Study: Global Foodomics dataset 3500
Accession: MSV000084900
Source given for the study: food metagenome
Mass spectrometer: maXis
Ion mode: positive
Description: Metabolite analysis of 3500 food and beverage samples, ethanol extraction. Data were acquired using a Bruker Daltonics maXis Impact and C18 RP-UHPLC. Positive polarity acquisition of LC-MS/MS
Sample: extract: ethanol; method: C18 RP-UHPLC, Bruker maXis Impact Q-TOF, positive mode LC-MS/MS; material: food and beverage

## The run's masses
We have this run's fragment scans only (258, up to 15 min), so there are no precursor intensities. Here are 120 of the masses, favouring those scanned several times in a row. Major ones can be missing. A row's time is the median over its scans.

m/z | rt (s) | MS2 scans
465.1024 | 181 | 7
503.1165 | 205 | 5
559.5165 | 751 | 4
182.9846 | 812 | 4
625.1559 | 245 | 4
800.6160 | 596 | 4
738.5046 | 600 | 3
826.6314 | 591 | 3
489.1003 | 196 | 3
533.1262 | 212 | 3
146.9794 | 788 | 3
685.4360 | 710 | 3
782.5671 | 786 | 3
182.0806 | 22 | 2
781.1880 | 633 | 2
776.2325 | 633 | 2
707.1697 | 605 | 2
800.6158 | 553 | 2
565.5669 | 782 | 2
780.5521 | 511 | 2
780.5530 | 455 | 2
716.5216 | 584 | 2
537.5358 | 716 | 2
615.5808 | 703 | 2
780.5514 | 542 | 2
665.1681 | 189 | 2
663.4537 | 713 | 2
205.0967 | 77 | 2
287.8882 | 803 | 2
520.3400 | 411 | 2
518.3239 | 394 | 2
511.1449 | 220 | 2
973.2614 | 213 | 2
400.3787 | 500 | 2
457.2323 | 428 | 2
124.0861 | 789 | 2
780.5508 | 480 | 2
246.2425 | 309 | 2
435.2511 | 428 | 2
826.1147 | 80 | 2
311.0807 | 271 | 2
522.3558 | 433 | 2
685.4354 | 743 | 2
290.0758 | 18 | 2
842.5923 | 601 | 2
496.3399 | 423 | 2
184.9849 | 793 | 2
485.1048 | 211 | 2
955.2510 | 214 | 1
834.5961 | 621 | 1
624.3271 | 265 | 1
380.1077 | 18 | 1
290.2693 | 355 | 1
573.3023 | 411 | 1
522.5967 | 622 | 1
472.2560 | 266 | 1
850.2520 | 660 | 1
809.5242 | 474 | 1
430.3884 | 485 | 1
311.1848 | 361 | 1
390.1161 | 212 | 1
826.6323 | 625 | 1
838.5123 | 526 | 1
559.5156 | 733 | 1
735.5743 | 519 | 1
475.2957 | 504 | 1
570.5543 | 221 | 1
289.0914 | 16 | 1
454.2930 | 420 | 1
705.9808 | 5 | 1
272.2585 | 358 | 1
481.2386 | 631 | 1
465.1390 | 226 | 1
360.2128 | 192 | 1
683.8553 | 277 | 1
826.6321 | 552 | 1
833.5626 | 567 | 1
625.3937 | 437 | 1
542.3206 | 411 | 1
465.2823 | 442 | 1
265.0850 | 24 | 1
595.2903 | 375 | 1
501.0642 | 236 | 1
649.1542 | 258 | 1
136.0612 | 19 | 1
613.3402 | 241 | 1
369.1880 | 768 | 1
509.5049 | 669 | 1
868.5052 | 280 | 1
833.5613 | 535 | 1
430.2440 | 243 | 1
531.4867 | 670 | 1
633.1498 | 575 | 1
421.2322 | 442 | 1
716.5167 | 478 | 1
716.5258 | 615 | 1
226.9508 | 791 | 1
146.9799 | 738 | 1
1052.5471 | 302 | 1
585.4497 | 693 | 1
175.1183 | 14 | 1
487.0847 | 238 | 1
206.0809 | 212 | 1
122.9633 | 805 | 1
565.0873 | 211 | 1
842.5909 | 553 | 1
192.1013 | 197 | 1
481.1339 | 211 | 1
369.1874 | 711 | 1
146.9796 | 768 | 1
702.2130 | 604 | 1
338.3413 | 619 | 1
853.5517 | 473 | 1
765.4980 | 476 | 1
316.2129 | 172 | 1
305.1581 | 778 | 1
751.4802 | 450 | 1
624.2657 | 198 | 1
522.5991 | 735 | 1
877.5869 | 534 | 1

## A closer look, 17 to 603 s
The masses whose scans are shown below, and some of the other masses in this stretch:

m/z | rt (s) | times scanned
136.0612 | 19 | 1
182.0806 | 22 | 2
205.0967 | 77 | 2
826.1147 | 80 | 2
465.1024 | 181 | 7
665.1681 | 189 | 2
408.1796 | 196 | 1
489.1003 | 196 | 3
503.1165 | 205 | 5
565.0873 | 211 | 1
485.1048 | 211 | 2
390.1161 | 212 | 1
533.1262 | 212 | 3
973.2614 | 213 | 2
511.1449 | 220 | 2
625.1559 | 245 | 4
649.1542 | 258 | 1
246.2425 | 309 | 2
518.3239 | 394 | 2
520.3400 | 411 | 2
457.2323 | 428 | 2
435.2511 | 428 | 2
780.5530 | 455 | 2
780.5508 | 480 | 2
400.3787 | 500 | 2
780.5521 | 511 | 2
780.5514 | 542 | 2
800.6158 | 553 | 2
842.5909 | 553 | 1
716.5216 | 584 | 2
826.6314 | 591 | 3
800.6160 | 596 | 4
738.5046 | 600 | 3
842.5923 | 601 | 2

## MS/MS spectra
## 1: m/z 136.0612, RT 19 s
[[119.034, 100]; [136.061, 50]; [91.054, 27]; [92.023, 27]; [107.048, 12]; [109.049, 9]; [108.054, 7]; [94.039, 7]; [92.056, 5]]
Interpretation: Composition C5H6N5+; not identified further. This scan alone may not settle the call.
Assigned peaks: 92.023 C4H2N3+ (CH4N2 lost); 94.039 C4H4N3+ (CH2N2 lost); 119.034 C5H3N4+ (NH3 lost); 136.061 precursor

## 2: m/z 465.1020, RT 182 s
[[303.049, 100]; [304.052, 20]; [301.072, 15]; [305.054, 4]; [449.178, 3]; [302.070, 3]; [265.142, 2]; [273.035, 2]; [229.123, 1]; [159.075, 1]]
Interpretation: Composition C21H21O12+; not identified further. This scan alone may not settle the call.
Assigned peaks: 303.049 C15H11O7+
Ranked candidates: Delphinidin 3-galactoside, OCC1OC(Oc2cc3c(O)cc(O)cc3[o+]c2-c2cc(O)c(O)c(O)c2)C(O)C(O)C1O as [M]+ 35%; Delphinidin 3-galactoside, [O-]c1c(O)cc(-c2[o+]c3cc(O)cc(O)c3cc2OC2OC(CO)C(O)C(O)C2O)cc1O as [M+H]+ 11%; Isoquercitroside, O=c1c(OC2OC(C(O)CO)C(O)C2O)c(-c2ccc(O)c(O)c2)oc2cc(O)cc(O)c12 as [M+H]+ 7%; Hyperoside, O=c1c(OC2OC(CO)C(O)C(O)C2O)c(-c2ccc(O)c(O)c2)oc2cc(O)cc(O)c12 as [M+H]+ 4%; none of these 43%

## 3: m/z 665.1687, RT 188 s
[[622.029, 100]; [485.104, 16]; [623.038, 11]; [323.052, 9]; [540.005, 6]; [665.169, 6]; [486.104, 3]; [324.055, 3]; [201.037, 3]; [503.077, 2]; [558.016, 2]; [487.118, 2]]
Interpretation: Tentative composition C28H34NaO17+. Some main peaks are unassigned, so the spectrum may be mixed.

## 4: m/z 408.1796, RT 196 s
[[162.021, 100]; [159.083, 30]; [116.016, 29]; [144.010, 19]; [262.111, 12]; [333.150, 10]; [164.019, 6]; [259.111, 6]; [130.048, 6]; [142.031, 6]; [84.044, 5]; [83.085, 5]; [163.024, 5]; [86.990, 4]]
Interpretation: C16H30N3O7S+; most likely C16H29N3O7S as [M+H]+. No structure assigned.
Assigned peaks: 83.085 C6H11+; 84.044 C4H6NO+; 86.990 C3H3OS+; 116.016 C4H6NOS+; 130.048 C5H8NO3+; 142.031 C6H8NOS+; 159.083 C8H15OS+; 162.021 C5H8NO3S+; 164.019 C4H6NO6+; 262.111 C14H18N2OS+•; 333.150 C13H23N3O7+•

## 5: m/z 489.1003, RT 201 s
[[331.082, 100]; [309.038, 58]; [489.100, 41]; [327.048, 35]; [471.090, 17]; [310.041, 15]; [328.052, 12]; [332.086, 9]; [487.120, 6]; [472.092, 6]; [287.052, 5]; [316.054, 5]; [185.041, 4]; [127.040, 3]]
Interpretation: Composition C21H22NaO12+; not identified further. This scan alone may not settle the call.

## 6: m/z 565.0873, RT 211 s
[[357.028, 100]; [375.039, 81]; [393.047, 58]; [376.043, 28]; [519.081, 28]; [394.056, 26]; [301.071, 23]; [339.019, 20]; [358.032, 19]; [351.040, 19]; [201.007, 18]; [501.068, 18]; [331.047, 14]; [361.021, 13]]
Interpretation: Mass differences fit CH2O2 to 519.081, CH2O2 + H2O to 501.068. Formula candidates: C30H17N2O10+, score 0.48. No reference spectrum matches.

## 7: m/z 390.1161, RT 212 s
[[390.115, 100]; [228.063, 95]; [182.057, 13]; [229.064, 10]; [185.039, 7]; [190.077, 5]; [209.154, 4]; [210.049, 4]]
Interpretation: C17H21NNaO8+; most likely C17H21NO8 as [M+Na]+. No structure assigned.
Assigned peaks: 182.057 C10H9NNaO+; 228.063 C11H11NNaO3+; 390.115 precursor
Ranked candidates for C17H21NO8 [M+Na]+: O=C(O)C(Cc1c[nH]c2ccccc12)OC1OC(CO)C(O)C(O)C1O (in silico) 17%; none of these 83%

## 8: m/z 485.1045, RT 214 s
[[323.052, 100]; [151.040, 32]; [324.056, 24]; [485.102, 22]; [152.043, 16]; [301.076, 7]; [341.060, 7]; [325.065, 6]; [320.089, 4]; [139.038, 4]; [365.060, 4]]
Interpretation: C22H22NaO11+; most likely C22H22O11 as [M+Na]+. No structure assigned.
Assigned peaks: 139.038 C7H7O3+; 323.052 C16H12NaO6+; 365.060 C18H14NaO7+; 485.102 precursor

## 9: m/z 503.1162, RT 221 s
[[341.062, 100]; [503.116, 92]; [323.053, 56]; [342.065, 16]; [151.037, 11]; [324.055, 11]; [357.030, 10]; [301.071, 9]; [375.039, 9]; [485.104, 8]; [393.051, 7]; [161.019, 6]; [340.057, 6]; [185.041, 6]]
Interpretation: C22H24NaO12+; most likely C22H24O12 as [M+Na]+. No structure assigned.
Assigned peaks: 161.019 C7H6NaO3+; 185.041 C6H10NaO5+; 341.062 C16H14NaO7+; 485.104 C22H22NaO11+ (H2O lost); 503.116 precursor

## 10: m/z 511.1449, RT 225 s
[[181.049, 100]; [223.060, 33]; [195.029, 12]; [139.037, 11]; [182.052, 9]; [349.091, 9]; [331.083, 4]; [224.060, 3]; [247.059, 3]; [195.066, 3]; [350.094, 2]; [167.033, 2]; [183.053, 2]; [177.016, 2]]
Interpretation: C23H27O13+; most likely C23H26O13 as [M+H]+. No structure assigned.
Assigned peaks: 139.037 C7H7O3+; 181.049 C9H9O4+; 195.029 C9H7O5+; 223.060 C11H11O5+; 349.091 C17H17O8+
Ranked candidates for C23H26O13 [M+H]+: COc1cc(C(=O)C(=Cc2c(O)cc(O)cc2O)OC2OC(CO)C(O)C(O)C2O)cc(OC)c1O 10%; none of these 90%

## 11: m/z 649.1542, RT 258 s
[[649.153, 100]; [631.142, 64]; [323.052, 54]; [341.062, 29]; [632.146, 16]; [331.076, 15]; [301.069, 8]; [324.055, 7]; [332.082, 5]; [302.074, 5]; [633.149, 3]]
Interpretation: Mass differences fit H2O to 631.142. Formula candidates: C31H30NaO14+, score 0.22. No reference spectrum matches.

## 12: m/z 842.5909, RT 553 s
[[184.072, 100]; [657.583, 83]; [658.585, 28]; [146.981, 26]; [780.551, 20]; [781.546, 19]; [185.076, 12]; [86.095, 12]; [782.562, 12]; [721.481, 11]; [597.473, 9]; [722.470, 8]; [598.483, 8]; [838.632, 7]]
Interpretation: [M+H]+ of PS 40:3, C46H84NO10P.

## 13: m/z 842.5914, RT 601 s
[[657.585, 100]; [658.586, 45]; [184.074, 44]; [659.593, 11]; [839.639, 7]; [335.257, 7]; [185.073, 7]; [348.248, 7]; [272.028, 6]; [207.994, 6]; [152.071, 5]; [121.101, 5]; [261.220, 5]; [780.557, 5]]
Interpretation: C46H85NO10P+; most likely C46H84NO10P as [M+H]+. No structure assigned.
Assigned peaks: 121.101 C9H13+; 152.071 C8H10NO2+; 261.220 C18H29O+; 335.257 C21H35O3+

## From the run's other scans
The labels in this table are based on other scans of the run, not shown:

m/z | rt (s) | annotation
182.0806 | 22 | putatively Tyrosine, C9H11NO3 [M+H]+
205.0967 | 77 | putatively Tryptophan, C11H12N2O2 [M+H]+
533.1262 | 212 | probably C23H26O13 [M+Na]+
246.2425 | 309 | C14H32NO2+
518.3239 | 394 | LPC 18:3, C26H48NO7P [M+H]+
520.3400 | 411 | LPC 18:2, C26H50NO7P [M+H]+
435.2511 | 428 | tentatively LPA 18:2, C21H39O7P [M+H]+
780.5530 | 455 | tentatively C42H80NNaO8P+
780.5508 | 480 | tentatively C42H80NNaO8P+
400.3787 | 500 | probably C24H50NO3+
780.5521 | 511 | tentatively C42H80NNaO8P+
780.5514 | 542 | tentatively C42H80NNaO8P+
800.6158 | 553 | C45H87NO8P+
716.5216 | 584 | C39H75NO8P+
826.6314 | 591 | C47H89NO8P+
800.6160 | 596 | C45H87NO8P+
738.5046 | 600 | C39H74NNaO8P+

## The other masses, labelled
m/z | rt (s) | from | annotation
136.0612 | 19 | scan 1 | probably C5H6N5+
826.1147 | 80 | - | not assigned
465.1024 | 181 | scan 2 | probably C21H21O12+
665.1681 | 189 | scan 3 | tentatively C28H34NaO17+ (the spectrum may be mixed)
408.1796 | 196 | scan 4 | probably C16H29N3O7S [M+H]+
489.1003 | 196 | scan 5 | probably C21H22NaO12+
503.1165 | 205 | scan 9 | probably C22H24O12 [M+Na]+
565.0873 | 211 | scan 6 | not assigned
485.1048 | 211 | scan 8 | probably C22H22O11 [M+Na]+
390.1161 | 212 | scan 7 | probably C17H21NO8 [M+Na]+
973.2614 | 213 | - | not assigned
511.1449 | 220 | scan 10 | probably C23H26O13 [M+H]+
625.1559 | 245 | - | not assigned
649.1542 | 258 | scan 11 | not assigned
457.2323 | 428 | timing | probably [M+Na]+ of the molecule that gives 435.2511 (tentatively LPA 18:2)
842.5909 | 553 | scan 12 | likely PS 40:3, C46H84NO10P [M+H]+
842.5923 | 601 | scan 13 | probably C46H84NO10P [M+H]+

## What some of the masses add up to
- At 428 s, 2 masses probably come from one molecule, tentatively LPA 18:2 (C21H39O7P): 435.2511 [M+H]+ and 457.2323 [M+Na]+.